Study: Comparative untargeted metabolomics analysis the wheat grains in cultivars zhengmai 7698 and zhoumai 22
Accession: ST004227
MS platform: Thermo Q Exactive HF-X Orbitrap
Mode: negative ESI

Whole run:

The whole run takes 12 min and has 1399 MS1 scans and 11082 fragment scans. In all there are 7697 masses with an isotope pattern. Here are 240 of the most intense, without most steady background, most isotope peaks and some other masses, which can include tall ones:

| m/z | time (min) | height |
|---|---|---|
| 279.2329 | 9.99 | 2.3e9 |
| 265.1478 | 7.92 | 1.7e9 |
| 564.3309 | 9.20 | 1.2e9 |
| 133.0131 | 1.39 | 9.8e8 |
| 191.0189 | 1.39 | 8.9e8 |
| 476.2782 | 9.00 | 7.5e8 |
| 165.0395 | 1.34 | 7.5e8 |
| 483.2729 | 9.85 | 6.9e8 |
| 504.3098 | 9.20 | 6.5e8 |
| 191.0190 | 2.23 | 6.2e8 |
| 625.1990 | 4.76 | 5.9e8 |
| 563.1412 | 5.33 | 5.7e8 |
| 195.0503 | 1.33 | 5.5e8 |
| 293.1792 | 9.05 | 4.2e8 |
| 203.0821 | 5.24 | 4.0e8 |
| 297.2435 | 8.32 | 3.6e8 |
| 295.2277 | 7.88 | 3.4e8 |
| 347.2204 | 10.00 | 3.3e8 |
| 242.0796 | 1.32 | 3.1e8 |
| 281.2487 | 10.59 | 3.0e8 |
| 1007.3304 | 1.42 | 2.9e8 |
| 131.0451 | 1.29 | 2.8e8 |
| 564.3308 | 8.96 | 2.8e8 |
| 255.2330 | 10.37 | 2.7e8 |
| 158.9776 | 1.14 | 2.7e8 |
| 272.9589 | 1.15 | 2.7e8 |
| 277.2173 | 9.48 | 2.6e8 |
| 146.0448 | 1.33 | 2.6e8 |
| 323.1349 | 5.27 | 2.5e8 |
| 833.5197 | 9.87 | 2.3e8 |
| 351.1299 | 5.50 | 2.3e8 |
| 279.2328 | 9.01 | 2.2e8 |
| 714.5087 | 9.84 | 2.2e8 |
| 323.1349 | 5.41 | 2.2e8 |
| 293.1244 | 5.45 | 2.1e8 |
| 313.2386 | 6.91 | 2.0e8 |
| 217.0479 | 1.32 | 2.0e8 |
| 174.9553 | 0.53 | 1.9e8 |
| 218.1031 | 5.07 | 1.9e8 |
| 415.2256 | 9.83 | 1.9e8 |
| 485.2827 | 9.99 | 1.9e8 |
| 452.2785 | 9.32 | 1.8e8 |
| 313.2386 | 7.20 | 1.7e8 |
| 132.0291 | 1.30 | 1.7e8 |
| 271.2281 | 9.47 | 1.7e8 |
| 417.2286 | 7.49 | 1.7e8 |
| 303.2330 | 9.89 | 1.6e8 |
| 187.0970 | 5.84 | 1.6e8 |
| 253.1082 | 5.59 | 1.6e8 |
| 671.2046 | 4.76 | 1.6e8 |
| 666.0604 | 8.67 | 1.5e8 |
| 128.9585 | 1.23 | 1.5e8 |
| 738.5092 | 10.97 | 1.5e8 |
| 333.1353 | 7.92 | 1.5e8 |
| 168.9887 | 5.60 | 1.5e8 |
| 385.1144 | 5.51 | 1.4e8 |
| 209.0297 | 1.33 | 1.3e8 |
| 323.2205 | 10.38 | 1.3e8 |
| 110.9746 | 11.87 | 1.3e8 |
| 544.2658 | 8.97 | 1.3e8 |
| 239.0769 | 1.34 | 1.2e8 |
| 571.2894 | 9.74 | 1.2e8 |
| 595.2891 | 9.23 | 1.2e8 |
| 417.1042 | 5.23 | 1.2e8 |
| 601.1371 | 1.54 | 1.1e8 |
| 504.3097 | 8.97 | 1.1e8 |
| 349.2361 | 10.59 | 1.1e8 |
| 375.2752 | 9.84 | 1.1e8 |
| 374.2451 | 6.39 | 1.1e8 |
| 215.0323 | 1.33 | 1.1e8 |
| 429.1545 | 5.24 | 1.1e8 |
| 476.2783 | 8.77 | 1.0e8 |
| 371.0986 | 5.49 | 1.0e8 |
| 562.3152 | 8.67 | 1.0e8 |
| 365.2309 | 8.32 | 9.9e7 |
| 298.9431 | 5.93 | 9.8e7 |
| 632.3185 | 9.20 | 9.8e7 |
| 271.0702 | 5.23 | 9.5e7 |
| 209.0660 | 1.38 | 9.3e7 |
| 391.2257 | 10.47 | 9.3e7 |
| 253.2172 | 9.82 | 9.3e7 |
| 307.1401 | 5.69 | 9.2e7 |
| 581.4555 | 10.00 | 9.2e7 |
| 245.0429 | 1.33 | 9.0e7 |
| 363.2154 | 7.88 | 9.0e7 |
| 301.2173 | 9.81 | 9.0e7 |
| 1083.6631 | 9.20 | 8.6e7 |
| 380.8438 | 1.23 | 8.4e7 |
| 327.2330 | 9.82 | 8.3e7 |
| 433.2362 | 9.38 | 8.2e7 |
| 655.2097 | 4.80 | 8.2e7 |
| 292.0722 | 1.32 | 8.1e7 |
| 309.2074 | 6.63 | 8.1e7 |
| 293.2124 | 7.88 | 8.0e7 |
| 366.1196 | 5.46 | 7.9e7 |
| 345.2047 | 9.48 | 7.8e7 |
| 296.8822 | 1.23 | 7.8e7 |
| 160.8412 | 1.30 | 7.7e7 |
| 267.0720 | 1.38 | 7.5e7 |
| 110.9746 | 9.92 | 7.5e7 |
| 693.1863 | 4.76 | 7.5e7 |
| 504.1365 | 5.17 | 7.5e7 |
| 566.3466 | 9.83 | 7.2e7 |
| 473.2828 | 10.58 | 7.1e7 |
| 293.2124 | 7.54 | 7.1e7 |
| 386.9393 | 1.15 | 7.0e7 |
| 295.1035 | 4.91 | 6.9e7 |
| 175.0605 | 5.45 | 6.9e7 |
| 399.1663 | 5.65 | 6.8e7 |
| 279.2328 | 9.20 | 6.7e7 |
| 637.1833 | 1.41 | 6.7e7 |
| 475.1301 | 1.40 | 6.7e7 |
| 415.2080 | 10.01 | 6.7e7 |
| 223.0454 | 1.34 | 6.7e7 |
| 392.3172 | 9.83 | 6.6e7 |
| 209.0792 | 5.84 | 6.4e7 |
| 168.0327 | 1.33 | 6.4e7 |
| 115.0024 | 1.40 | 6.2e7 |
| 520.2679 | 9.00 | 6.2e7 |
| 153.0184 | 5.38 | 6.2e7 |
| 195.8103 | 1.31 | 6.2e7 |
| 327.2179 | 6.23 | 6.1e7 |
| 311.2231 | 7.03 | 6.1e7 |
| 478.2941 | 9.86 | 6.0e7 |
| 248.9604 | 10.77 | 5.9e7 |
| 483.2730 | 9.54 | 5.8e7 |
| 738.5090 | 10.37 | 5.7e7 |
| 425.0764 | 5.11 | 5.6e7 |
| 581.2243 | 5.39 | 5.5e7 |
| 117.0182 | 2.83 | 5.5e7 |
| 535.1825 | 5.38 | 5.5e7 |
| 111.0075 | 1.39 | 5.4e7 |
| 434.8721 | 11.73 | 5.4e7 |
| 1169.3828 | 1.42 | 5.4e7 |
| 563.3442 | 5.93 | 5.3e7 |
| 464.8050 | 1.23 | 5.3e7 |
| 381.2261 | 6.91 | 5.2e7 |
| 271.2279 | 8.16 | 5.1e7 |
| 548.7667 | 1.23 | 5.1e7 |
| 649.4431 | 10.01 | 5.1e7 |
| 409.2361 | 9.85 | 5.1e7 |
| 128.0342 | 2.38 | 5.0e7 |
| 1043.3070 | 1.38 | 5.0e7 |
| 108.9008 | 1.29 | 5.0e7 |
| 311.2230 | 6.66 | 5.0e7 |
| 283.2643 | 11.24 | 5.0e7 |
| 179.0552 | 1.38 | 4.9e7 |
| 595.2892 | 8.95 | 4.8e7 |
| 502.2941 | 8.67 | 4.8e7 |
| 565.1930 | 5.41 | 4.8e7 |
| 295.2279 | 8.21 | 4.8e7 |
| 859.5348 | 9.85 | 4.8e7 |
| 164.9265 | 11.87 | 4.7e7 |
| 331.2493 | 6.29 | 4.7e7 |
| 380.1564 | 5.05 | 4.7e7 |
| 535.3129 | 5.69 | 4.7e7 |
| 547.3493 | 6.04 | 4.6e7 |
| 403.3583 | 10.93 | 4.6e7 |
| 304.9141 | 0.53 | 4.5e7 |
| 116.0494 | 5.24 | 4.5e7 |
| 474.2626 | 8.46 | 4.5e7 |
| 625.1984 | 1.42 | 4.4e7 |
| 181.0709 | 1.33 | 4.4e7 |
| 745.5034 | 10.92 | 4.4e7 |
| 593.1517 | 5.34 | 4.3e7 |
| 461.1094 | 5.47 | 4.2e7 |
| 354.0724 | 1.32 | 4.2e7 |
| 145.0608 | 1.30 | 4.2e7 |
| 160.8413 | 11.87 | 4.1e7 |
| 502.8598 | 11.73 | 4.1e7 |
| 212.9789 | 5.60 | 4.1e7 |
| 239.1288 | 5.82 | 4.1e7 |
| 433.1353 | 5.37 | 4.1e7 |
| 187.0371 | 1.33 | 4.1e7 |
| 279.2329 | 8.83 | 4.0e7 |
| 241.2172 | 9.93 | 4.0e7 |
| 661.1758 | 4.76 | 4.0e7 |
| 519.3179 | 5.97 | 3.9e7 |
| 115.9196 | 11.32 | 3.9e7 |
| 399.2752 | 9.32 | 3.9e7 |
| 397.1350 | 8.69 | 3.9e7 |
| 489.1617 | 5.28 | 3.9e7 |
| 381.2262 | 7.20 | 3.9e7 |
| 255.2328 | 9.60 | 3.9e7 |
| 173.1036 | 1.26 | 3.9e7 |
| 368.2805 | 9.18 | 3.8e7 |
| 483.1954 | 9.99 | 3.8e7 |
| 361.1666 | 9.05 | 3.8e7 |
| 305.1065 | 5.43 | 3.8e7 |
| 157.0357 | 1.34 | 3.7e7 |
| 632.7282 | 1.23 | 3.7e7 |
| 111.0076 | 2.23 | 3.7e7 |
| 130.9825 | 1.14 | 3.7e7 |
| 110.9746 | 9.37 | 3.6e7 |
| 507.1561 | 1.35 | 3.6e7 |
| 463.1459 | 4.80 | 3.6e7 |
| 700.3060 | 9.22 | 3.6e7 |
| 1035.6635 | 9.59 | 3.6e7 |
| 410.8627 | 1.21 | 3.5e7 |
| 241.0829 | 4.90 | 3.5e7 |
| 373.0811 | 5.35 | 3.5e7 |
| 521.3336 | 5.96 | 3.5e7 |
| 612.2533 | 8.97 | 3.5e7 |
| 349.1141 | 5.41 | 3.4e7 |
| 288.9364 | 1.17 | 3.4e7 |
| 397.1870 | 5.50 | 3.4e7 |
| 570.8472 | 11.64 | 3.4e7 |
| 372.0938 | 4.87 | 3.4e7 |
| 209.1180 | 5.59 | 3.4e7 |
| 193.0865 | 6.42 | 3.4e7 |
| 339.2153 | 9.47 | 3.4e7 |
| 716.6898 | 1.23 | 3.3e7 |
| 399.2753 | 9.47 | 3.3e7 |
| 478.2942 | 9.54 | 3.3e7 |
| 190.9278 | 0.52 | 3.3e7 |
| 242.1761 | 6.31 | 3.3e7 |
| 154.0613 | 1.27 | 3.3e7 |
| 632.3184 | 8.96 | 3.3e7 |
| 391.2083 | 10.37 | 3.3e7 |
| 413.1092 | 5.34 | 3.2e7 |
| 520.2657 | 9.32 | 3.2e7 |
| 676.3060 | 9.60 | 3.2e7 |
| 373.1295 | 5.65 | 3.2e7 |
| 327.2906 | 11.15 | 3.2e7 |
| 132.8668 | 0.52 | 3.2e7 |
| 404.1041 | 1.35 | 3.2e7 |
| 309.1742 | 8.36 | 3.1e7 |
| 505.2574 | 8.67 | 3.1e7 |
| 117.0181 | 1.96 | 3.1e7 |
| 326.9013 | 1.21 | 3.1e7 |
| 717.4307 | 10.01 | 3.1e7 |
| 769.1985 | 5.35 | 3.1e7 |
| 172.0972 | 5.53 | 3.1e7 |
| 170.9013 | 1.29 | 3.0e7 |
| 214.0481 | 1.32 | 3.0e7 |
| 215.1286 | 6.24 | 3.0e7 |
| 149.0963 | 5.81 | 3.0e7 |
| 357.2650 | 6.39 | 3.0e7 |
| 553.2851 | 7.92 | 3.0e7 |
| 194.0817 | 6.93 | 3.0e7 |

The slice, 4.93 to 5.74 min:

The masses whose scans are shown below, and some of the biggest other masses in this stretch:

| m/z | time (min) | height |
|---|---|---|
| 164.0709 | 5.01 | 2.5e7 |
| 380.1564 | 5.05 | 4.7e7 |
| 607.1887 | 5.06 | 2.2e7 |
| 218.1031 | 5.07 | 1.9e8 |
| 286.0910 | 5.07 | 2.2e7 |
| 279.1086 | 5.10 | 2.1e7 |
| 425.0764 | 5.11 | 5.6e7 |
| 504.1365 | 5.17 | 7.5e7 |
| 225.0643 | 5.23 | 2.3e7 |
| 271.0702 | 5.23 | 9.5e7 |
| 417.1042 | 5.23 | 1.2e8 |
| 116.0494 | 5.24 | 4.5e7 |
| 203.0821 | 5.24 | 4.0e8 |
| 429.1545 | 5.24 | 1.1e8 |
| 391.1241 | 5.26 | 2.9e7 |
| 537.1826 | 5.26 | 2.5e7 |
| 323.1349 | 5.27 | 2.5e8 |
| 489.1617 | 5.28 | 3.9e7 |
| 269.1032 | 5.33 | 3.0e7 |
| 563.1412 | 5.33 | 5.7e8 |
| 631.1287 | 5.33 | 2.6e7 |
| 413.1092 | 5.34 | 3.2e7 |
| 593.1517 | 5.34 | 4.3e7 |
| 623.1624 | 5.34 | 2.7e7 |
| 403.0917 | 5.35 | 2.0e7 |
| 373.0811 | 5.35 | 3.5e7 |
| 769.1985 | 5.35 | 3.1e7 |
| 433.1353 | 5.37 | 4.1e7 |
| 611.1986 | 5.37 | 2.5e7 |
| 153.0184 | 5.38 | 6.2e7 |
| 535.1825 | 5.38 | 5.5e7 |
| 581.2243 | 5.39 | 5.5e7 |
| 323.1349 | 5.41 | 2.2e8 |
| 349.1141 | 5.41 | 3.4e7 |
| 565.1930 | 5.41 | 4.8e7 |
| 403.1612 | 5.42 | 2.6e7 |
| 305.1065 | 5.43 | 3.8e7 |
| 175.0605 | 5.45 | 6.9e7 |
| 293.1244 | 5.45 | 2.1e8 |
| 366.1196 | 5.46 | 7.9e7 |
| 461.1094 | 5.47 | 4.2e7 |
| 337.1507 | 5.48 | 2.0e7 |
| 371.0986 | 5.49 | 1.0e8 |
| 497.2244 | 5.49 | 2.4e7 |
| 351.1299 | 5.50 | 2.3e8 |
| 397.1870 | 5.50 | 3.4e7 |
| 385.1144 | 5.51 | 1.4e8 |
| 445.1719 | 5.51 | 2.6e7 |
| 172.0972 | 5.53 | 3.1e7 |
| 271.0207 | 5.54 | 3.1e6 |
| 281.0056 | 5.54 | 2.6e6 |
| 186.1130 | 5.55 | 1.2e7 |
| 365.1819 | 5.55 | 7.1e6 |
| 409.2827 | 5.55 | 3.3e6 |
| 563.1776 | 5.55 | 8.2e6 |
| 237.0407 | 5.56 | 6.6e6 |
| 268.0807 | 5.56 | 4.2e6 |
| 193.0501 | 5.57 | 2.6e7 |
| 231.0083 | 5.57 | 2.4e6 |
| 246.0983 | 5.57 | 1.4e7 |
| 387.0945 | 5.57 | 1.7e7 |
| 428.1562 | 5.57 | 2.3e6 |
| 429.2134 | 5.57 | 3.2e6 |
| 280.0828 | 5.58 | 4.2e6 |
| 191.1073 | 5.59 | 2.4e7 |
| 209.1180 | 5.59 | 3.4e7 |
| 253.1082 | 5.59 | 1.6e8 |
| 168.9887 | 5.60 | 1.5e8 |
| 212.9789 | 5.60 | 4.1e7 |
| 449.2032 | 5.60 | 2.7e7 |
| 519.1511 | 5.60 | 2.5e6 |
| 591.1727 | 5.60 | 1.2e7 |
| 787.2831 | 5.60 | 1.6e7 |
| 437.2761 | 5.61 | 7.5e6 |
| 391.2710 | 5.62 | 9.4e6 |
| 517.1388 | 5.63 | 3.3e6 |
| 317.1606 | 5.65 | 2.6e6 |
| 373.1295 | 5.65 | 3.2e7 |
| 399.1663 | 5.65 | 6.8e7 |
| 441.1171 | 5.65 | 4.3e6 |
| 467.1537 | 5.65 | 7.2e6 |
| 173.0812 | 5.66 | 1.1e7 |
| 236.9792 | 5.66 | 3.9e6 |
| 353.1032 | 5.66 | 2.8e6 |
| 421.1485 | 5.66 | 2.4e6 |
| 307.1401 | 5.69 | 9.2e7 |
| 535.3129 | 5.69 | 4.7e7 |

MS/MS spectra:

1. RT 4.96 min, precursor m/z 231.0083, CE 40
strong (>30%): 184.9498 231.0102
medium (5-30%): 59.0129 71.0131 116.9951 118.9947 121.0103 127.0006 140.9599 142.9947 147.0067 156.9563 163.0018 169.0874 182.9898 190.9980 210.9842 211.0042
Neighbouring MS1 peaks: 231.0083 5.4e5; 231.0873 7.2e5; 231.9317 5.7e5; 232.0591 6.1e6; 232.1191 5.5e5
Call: Unknown. The spectrum may be mixed.

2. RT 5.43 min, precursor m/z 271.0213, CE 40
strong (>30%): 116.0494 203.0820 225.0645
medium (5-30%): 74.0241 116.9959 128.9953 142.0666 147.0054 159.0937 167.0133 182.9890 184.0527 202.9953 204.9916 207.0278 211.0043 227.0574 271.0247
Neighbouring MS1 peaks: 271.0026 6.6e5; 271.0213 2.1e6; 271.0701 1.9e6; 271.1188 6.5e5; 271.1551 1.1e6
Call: Ion formula probably C12H8NaO6-. This ion alone may not settle the call. Much of the strong signal is not assigned to this ion. The spectrum may be mixed.

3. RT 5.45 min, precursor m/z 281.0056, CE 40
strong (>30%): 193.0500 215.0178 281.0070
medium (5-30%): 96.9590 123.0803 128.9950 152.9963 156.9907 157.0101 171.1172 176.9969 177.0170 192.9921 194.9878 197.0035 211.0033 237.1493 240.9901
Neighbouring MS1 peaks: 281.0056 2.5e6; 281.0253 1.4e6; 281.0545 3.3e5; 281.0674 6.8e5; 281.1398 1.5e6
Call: Unassigned. The spectrum may be mixed.

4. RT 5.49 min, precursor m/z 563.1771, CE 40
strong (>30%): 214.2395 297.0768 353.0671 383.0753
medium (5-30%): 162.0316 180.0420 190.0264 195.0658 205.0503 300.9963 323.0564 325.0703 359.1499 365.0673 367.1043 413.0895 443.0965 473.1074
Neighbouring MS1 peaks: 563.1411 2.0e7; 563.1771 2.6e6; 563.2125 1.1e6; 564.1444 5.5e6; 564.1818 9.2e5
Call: Ion formula probably C27H31O13-. This ion alone may not settle the call. The spectrum may be mixed.

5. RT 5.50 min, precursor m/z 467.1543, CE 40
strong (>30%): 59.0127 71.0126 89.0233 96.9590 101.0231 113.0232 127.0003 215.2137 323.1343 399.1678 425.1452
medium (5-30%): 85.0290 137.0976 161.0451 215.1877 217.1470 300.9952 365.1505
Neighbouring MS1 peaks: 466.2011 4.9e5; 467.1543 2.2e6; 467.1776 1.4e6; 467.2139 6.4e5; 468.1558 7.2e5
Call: Probably not a sample metabolite as such: magnesium adduct ion, MgC18H32O10Cl-.

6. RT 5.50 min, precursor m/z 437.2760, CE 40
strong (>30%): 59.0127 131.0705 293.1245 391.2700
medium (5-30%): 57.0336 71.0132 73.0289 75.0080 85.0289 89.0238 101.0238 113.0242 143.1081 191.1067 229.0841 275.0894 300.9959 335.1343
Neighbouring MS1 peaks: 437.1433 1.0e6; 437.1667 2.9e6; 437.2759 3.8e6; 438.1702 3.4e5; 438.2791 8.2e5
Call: Ranked ion formulas (unconfirmed): C22H37N4O5- 0.23. The spectrum may be mixed.

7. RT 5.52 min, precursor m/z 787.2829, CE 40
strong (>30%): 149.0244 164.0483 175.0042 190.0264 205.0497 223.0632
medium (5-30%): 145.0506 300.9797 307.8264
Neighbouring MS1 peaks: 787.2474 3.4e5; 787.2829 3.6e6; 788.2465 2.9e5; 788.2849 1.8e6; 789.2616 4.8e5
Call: C39H47O17-; most likely C39H48O17 as [M-H]-. No structure assigned.
Possible structures for C39H48O17 [M-H]- (probability): COc1cc(C=CC(=O)OCC2OC(OCC3C(CO)Cc4cc(OC)c(O)c(OC)c4C3c3cc(OC)c(O)c(OC)c3)C(O)C(O)C2O)cc(OC)c1O 8% | COc1cc(C=CC(=O)OCC2OC(OCC3C(Cc4cc(OC)c(O)c(OC)c4)COC3c3cc(OC)c(O)c(OC)c3)C(O)C(O)C2O)cc(OC)c1O 4% | COc1cc(C=CC(=O)OCC2OC(OCC3C(OC)Cc4cc(OC)c(O)c(OC)c4C3c3cc(OC)c(O)c(OC)c3)C(O)C(O)C2O)cc(OC)c1O 3% | none of these 85%

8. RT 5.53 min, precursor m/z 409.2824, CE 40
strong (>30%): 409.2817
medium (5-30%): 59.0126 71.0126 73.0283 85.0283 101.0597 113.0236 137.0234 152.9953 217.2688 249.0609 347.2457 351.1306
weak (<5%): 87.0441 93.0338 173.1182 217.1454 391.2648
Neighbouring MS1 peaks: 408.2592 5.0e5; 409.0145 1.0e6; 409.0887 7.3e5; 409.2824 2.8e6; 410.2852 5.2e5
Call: No confident match or formula. The spectrum may be mixed.

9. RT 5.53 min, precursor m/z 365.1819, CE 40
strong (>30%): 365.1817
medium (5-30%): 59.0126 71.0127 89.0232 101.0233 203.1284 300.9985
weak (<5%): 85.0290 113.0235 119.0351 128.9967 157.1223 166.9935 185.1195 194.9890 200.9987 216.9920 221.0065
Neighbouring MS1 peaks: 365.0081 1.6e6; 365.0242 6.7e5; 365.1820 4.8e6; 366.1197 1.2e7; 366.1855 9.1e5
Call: C16H29O9-; most likely C16H30O9 as [M-H]-. No structure assigned.

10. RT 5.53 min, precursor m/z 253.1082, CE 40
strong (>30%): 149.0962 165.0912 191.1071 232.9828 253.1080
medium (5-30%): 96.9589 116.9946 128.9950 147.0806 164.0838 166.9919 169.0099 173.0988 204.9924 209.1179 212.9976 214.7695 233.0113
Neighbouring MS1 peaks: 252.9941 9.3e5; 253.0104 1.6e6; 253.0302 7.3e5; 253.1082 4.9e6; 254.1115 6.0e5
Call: Composition C13H17O5-; not identified further.

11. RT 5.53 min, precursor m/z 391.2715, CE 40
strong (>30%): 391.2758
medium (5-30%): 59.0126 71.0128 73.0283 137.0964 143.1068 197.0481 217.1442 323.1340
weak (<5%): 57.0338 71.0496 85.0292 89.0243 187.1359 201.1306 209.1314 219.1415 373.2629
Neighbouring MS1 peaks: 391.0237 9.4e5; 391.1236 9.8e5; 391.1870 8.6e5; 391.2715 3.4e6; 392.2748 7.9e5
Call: Unknown. The spectrum may be mixed.

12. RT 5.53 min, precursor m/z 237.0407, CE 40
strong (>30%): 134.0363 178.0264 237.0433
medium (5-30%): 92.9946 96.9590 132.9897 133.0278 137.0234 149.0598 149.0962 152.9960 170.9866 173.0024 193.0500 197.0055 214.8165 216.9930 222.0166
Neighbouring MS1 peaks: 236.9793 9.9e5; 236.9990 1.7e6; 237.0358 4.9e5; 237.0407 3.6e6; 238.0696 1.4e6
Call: Ranked ion formulas (unconfirmed): C11H9O6- 0.85. Under C11H9O6-: assigned ions: 193.0500 C10H9O4-, 149.0598 C9H9O2-, 137.0234 C7H5O3-, 133.0278 C8H5O2-. The spectrum may be mixed.

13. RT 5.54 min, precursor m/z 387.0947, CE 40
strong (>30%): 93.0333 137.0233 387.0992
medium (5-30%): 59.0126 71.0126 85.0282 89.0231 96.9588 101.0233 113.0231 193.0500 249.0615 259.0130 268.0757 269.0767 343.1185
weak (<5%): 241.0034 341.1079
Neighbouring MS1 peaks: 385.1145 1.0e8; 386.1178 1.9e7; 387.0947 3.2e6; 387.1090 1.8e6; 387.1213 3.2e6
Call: Ranked ion formulas (unconfirmed): C17H15N4O7- 0.55. The first would be C17H16N4O7 as [M-H]-. The spectrum may be mixed.

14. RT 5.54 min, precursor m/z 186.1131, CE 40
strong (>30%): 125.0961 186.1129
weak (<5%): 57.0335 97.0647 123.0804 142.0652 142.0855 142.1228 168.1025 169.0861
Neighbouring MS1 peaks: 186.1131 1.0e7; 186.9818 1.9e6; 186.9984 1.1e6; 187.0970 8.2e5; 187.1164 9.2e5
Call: C9H16NO3-; most likely C9H17NO3 as [M-H]-. No structure assigned.

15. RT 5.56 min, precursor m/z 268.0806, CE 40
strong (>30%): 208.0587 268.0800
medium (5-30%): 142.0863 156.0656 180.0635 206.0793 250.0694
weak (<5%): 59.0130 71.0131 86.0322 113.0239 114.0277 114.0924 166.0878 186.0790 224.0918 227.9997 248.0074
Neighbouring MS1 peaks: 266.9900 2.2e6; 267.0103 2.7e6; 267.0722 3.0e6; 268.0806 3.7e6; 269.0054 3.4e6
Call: C10H15NNaO6-; most likely C10H17NO6 as [M+Na-2H]-. No structure assigned. Class: Carboxylic acids and derivatives. This ion alone may not settle the call.

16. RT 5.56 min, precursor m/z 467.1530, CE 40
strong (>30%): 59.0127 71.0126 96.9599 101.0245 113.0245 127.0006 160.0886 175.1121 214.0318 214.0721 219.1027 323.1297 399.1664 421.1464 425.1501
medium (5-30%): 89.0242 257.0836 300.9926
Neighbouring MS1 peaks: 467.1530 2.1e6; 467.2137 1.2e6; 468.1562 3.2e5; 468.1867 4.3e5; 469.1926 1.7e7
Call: Composition C20H28NaO11-; not identified further. This ion alone may not settle the call.

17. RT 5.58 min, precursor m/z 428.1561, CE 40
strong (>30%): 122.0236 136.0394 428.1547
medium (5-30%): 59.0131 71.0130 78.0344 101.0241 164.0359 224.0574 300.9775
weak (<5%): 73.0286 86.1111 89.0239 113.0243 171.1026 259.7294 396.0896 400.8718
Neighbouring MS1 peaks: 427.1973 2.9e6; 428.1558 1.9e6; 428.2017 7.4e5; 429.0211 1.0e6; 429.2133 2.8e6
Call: C19H26NO10-; most likely C19H27NO10 as [M-H]-. No structure assigned.

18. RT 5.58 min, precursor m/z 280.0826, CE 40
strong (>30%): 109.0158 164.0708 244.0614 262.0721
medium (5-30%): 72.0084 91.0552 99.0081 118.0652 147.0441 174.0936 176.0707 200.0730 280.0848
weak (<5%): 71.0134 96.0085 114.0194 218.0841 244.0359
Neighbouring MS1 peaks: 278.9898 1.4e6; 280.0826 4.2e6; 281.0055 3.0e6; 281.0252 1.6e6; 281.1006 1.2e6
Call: Peaks explained: 176.0707 C10H10NO2-, 164.0708 C9H10NO2-, 147.0441 C9H7O2-. C13H14NO6-; most likely C13H15NO6 as [M-H]-. No structure assigned. Class: Carboxylic acids and derivatives.
Possible structures for C13H15NO6 [M-H]- (probability): O=C(O)CC(O)C(=O)NC(Cc1ccccc1)C(=O)O (in silico) 12% | O=C(CC(O)C(=O)O)NC(Cc1ccccc1)C(=O)O (in silico) 7% | none of these 81%

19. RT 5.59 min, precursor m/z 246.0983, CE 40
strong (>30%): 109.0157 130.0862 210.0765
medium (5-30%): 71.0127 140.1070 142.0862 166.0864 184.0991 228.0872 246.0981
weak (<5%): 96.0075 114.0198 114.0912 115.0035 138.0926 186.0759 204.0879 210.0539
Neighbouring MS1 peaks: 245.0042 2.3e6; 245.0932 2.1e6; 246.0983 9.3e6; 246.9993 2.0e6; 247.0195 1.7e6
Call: Appears at about the same time as scan 15, and the two masses fit one molecule, C10H17NO6, as [M+Na-2H]- there and [M-H]- here. So this ion is probably C10H16NO6-.
Possible structures for C10H17NO6 [M-H]- (probability): CCC(C)C(NC(=O)CC(O)C(=O)O)C(=O)O 23% | CCC(C)C(NC(=O)C(O)CC(=O)O)C(=O)O (in silico) 5% | none of these 72%

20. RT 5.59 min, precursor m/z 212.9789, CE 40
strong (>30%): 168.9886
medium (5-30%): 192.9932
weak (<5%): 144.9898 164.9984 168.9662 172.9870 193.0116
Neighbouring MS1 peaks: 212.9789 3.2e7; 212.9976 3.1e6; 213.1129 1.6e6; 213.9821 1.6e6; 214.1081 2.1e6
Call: [M-H]- of C4HF7O2: PFBA, O=C(O)C(F)(F)C(F)(F)C(F)(F)F.
Possible structures for C4HF7O2 [M-H]- (probability): PFBA, O=C(O)C(F)(F)C(F)(F)C(F)(F)F 93% | none of these 7%

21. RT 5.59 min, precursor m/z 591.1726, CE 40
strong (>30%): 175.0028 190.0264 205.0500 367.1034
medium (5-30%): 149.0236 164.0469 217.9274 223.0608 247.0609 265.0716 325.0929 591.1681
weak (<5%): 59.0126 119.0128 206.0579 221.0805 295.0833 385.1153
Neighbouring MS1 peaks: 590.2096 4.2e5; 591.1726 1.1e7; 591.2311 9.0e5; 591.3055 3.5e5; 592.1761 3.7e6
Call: Assigned ions: 223.0608 C11H11O5-, 205.0500 C11H9O4-, 149.0236 C8H5O3-. Composition C28H31O14-; not identified further. Class: Cinnamic acids and derivatives.

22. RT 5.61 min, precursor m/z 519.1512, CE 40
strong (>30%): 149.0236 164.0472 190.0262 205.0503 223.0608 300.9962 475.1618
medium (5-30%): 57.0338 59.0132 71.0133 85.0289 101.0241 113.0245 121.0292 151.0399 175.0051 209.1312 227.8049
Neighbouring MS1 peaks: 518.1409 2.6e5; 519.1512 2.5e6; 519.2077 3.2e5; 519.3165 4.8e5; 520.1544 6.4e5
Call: Fragments: 223.0608 C11H11O5-, 205.0503 C11H9O4-, 149.0236 C8H5O3-, 113.0245 C5H5O3-, 71.0133 C3H3O2-, 59.0132 C2H3O2-. Composition C25H27O12-; not identified further. Class: Cinnamic acids and derivatives.

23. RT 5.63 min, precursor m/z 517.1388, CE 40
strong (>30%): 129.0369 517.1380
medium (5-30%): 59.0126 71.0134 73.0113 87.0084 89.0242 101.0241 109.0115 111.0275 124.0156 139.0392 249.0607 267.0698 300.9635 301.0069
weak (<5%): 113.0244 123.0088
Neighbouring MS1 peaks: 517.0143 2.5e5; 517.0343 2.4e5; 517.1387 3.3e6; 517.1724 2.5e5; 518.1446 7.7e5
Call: Not annotated.

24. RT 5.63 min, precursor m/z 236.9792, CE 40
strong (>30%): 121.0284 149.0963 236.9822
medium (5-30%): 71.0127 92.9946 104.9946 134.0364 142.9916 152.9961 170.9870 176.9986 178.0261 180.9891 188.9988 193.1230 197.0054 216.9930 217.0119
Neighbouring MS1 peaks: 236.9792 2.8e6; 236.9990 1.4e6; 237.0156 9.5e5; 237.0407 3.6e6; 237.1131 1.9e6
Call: Unassigned. The spectrum may be mixed.

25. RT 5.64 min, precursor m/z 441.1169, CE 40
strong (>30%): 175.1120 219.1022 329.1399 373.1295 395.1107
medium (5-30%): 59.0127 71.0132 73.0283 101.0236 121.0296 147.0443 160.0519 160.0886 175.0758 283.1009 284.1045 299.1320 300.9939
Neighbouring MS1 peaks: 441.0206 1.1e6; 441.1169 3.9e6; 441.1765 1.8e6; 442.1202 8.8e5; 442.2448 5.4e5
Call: Composition C21H20F3O7-; not identified further. This ion alone may not settle the call. The spectrum may be mixed.

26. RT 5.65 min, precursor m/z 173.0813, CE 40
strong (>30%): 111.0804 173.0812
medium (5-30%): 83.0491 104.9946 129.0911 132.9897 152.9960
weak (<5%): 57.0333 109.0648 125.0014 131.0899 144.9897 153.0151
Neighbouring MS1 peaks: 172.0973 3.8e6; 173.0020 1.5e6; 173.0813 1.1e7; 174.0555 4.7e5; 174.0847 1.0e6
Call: C8H13O4-; most likely C8H14O4 as [M-H]-. No structure assigned. Class: Fatty Acyls.
Possible structures for C8H14O4 [M-H]- (probability): Suberic acid, O=C(O)CCCCCCC(=O)O 43% | none of these 57%

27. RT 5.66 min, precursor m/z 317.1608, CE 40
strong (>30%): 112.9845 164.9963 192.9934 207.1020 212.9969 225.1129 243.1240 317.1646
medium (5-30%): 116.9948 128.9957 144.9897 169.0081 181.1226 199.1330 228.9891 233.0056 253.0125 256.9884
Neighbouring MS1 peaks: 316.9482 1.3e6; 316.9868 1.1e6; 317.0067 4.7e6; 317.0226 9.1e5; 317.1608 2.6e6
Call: Not annotated. The spectrum may be mixed.

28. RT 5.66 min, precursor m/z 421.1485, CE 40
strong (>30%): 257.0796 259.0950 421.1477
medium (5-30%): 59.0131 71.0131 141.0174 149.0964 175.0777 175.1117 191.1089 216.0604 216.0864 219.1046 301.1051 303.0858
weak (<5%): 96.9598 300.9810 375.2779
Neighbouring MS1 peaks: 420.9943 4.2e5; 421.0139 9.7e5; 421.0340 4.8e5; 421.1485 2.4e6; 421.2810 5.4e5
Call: Precursor loses C6H10O5 to 259.0950. Composition C19H26NaO9-; not identified further. This ion alone may not settle the call. The spectrum may be mixed.

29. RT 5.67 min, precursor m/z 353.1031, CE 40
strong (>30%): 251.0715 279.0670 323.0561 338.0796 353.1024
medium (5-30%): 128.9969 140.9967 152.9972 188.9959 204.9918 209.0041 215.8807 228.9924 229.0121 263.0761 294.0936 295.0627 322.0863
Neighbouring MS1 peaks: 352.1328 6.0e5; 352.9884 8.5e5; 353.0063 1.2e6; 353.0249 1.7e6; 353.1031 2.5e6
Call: Composition C20H17O6-; not identified further. The spectrum may be mixed.

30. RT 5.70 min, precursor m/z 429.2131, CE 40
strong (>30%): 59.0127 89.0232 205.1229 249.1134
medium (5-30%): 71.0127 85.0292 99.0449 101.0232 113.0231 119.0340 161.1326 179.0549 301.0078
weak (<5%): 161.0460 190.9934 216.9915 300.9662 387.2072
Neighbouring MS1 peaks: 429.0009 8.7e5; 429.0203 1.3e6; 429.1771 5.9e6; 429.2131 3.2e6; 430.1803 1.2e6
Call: Composition C21H33O9-; not identified further.

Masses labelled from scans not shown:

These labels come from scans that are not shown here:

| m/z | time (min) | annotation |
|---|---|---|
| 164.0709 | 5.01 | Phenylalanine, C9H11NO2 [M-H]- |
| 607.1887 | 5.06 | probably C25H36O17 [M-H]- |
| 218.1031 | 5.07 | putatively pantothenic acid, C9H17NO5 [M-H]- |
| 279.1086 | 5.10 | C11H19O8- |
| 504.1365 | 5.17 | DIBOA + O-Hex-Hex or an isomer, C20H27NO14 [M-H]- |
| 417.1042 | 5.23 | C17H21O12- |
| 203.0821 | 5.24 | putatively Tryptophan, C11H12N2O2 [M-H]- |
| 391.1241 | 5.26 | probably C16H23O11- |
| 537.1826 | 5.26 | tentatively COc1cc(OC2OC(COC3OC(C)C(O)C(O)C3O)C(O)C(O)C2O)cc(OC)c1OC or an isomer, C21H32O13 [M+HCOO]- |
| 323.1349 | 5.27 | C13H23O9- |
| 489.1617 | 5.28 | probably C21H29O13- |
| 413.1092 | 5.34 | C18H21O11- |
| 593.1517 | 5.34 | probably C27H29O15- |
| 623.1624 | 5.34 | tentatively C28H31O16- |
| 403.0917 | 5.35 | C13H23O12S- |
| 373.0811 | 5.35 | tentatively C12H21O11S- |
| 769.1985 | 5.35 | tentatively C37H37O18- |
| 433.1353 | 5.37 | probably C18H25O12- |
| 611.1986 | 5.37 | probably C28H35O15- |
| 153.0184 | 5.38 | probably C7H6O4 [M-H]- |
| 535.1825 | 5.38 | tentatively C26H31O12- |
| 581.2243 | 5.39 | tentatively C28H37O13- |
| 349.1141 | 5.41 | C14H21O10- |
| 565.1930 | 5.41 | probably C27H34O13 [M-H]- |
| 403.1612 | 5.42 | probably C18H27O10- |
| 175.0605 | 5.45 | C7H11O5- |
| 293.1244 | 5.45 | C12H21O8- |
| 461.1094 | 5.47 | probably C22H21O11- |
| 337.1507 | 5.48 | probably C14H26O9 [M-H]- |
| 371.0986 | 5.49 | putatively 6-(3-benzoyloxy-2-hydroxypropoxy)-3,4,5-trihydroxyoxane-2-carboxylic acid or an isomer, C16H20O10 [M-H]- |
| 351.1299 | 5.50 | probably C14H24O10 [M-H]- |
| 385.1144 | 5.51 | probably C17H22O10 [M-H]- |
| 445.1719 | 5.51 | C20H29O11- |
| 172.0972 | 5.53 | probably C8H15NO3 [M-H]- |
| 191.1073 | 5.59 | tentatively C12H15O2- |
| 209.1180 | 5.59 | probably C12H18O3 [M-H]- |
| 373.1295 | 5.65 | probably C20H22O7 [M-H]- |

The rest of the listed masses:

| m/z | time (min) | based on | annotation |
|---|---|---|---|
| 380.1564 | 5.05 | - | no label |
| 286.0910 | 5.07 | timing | probably [M-H+HCOONa]- of the molecule that gives 218.1031 (putatively pantothenic acid) |
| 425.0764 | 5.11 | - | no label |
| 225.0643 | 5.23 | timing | probably [M+Na-2H]- of the molecule that gives 203.0821 (putatively Tryptophan) |
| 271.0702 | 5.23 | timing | probably [M-H+HCOONa]- of the molecule that gives 203.0821 (putatively Tryptophan) |
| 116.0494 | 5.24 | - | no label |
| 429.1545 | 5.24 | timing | probably [2M+Na-2H]- of the molecule that gives 203.0821 (putatively Tryptophan) |
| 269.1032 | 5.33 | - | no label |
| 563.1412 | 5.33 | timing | probably [M-H]- of the molecule that gives 623.1624 (tentatively C26H28O14) |
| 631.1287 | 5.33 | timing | probably [M-H+HCOONa]- of the molecule that gives 623.1624 (tentatively C26H28O14) |
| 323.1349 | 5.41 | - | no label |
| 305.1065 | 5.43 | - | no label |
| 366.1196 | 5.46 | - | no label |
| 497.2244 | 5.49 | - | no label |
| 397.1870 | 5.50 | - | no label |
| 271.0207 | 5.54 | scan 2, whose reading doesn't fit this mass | no label |
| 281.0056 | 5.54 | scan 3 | no label |
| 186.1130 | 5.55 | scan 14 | probably C9H17NO3 [M-H]- |
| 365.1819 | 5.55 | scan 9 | probably C16H30O9 [M-H]- |
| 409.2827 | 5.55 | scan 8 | no label |
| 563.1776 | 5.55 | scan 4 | tentatively C27H31O13- (the spectrum may be mixed) |
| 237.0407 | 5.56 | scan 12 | no label |
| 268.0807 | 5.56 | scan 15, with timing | probably [M+Na-2H]- of the molecule that gives 246.0983 (C10H17NO6) |
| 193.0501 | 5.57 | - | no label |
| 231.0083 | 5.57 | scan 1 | no label |
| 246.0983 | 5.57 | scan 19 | probably C10H17NO6 [M-H]- |
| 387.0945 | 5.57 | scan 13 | no label |
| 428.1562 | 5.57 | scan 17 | probably C19H27NO10 [M-H]- |
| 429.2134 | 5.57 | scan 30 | C21H33O9- |
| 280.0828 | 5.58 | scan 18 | probably C13H15NO6 [M-H]- |
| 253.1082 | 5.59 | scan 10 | C13H17O5- |
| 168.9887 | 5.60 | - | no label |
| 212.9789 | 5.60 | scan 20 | PFBA, C4HF7O2 [M-H]-, usually a lab contaminant |
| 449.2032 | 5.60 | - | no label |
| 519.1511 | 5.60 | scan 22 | C25H27O12- |
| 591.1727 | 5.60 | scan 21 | C28H31O14- |
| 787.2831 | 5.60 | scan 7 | probably C39H48O17 [M-H]- |
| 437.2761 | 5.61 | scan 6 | no label |
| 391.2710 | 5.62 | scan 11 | no label |
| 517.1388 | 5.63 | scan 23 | no label |
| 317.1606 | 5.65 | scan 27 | no label |
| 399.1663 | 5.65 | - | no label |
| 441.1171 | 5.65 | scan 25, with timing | probably C21H20F3O7- (the spectrum may be mixed), though it may just be [M-H+HCOONa]- of the molecule that gives 373.1295 (C20H22O7) |
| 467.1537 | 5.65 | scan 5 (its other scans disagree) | probably a magnesium adduct ion |
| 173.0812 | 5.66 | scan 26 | probably C8H14O4 [M-H]- |
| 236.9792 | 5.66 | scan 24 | no label |
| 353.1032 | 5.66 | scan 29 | probably C20H17O6- (the spectrum may be mixed) |
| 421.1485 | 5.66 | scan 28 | probably C19H26NaO9- (the spectrum may be mixed) |
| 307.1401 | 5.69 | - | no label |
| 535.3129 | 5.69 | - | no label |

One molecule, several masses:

- At 5.07 min, 2 masses probably come from one molecule, putatively pantothenic acid (C9H17NO5): 218.1031 [M-H]- and 286.0910 [M-H+HCOONa]-.
- At 5.24 min, 4 masses probably come from one molecule, putatively Tryptophan (C11H12N2O2): 203.0821 [M-H]-, 225.0643 [M+Na-2H]-, 271.0702 [M-H+HCOONa]- and 429.1545 [2M+Na-2H]-.
- At 5.34 min, 3 masses probably come from one molecule, C26H28O14: 623.1624 [M+CH3COO]-, 563.1412 [M-H]- and 631.1287 [M-H+HCOONa]-.
- At 5.57 min, 2 masses probably come from one molecule, C10H17NO6: 246.0983 [M-H]- and 268.0807 [M+Na-2H]-.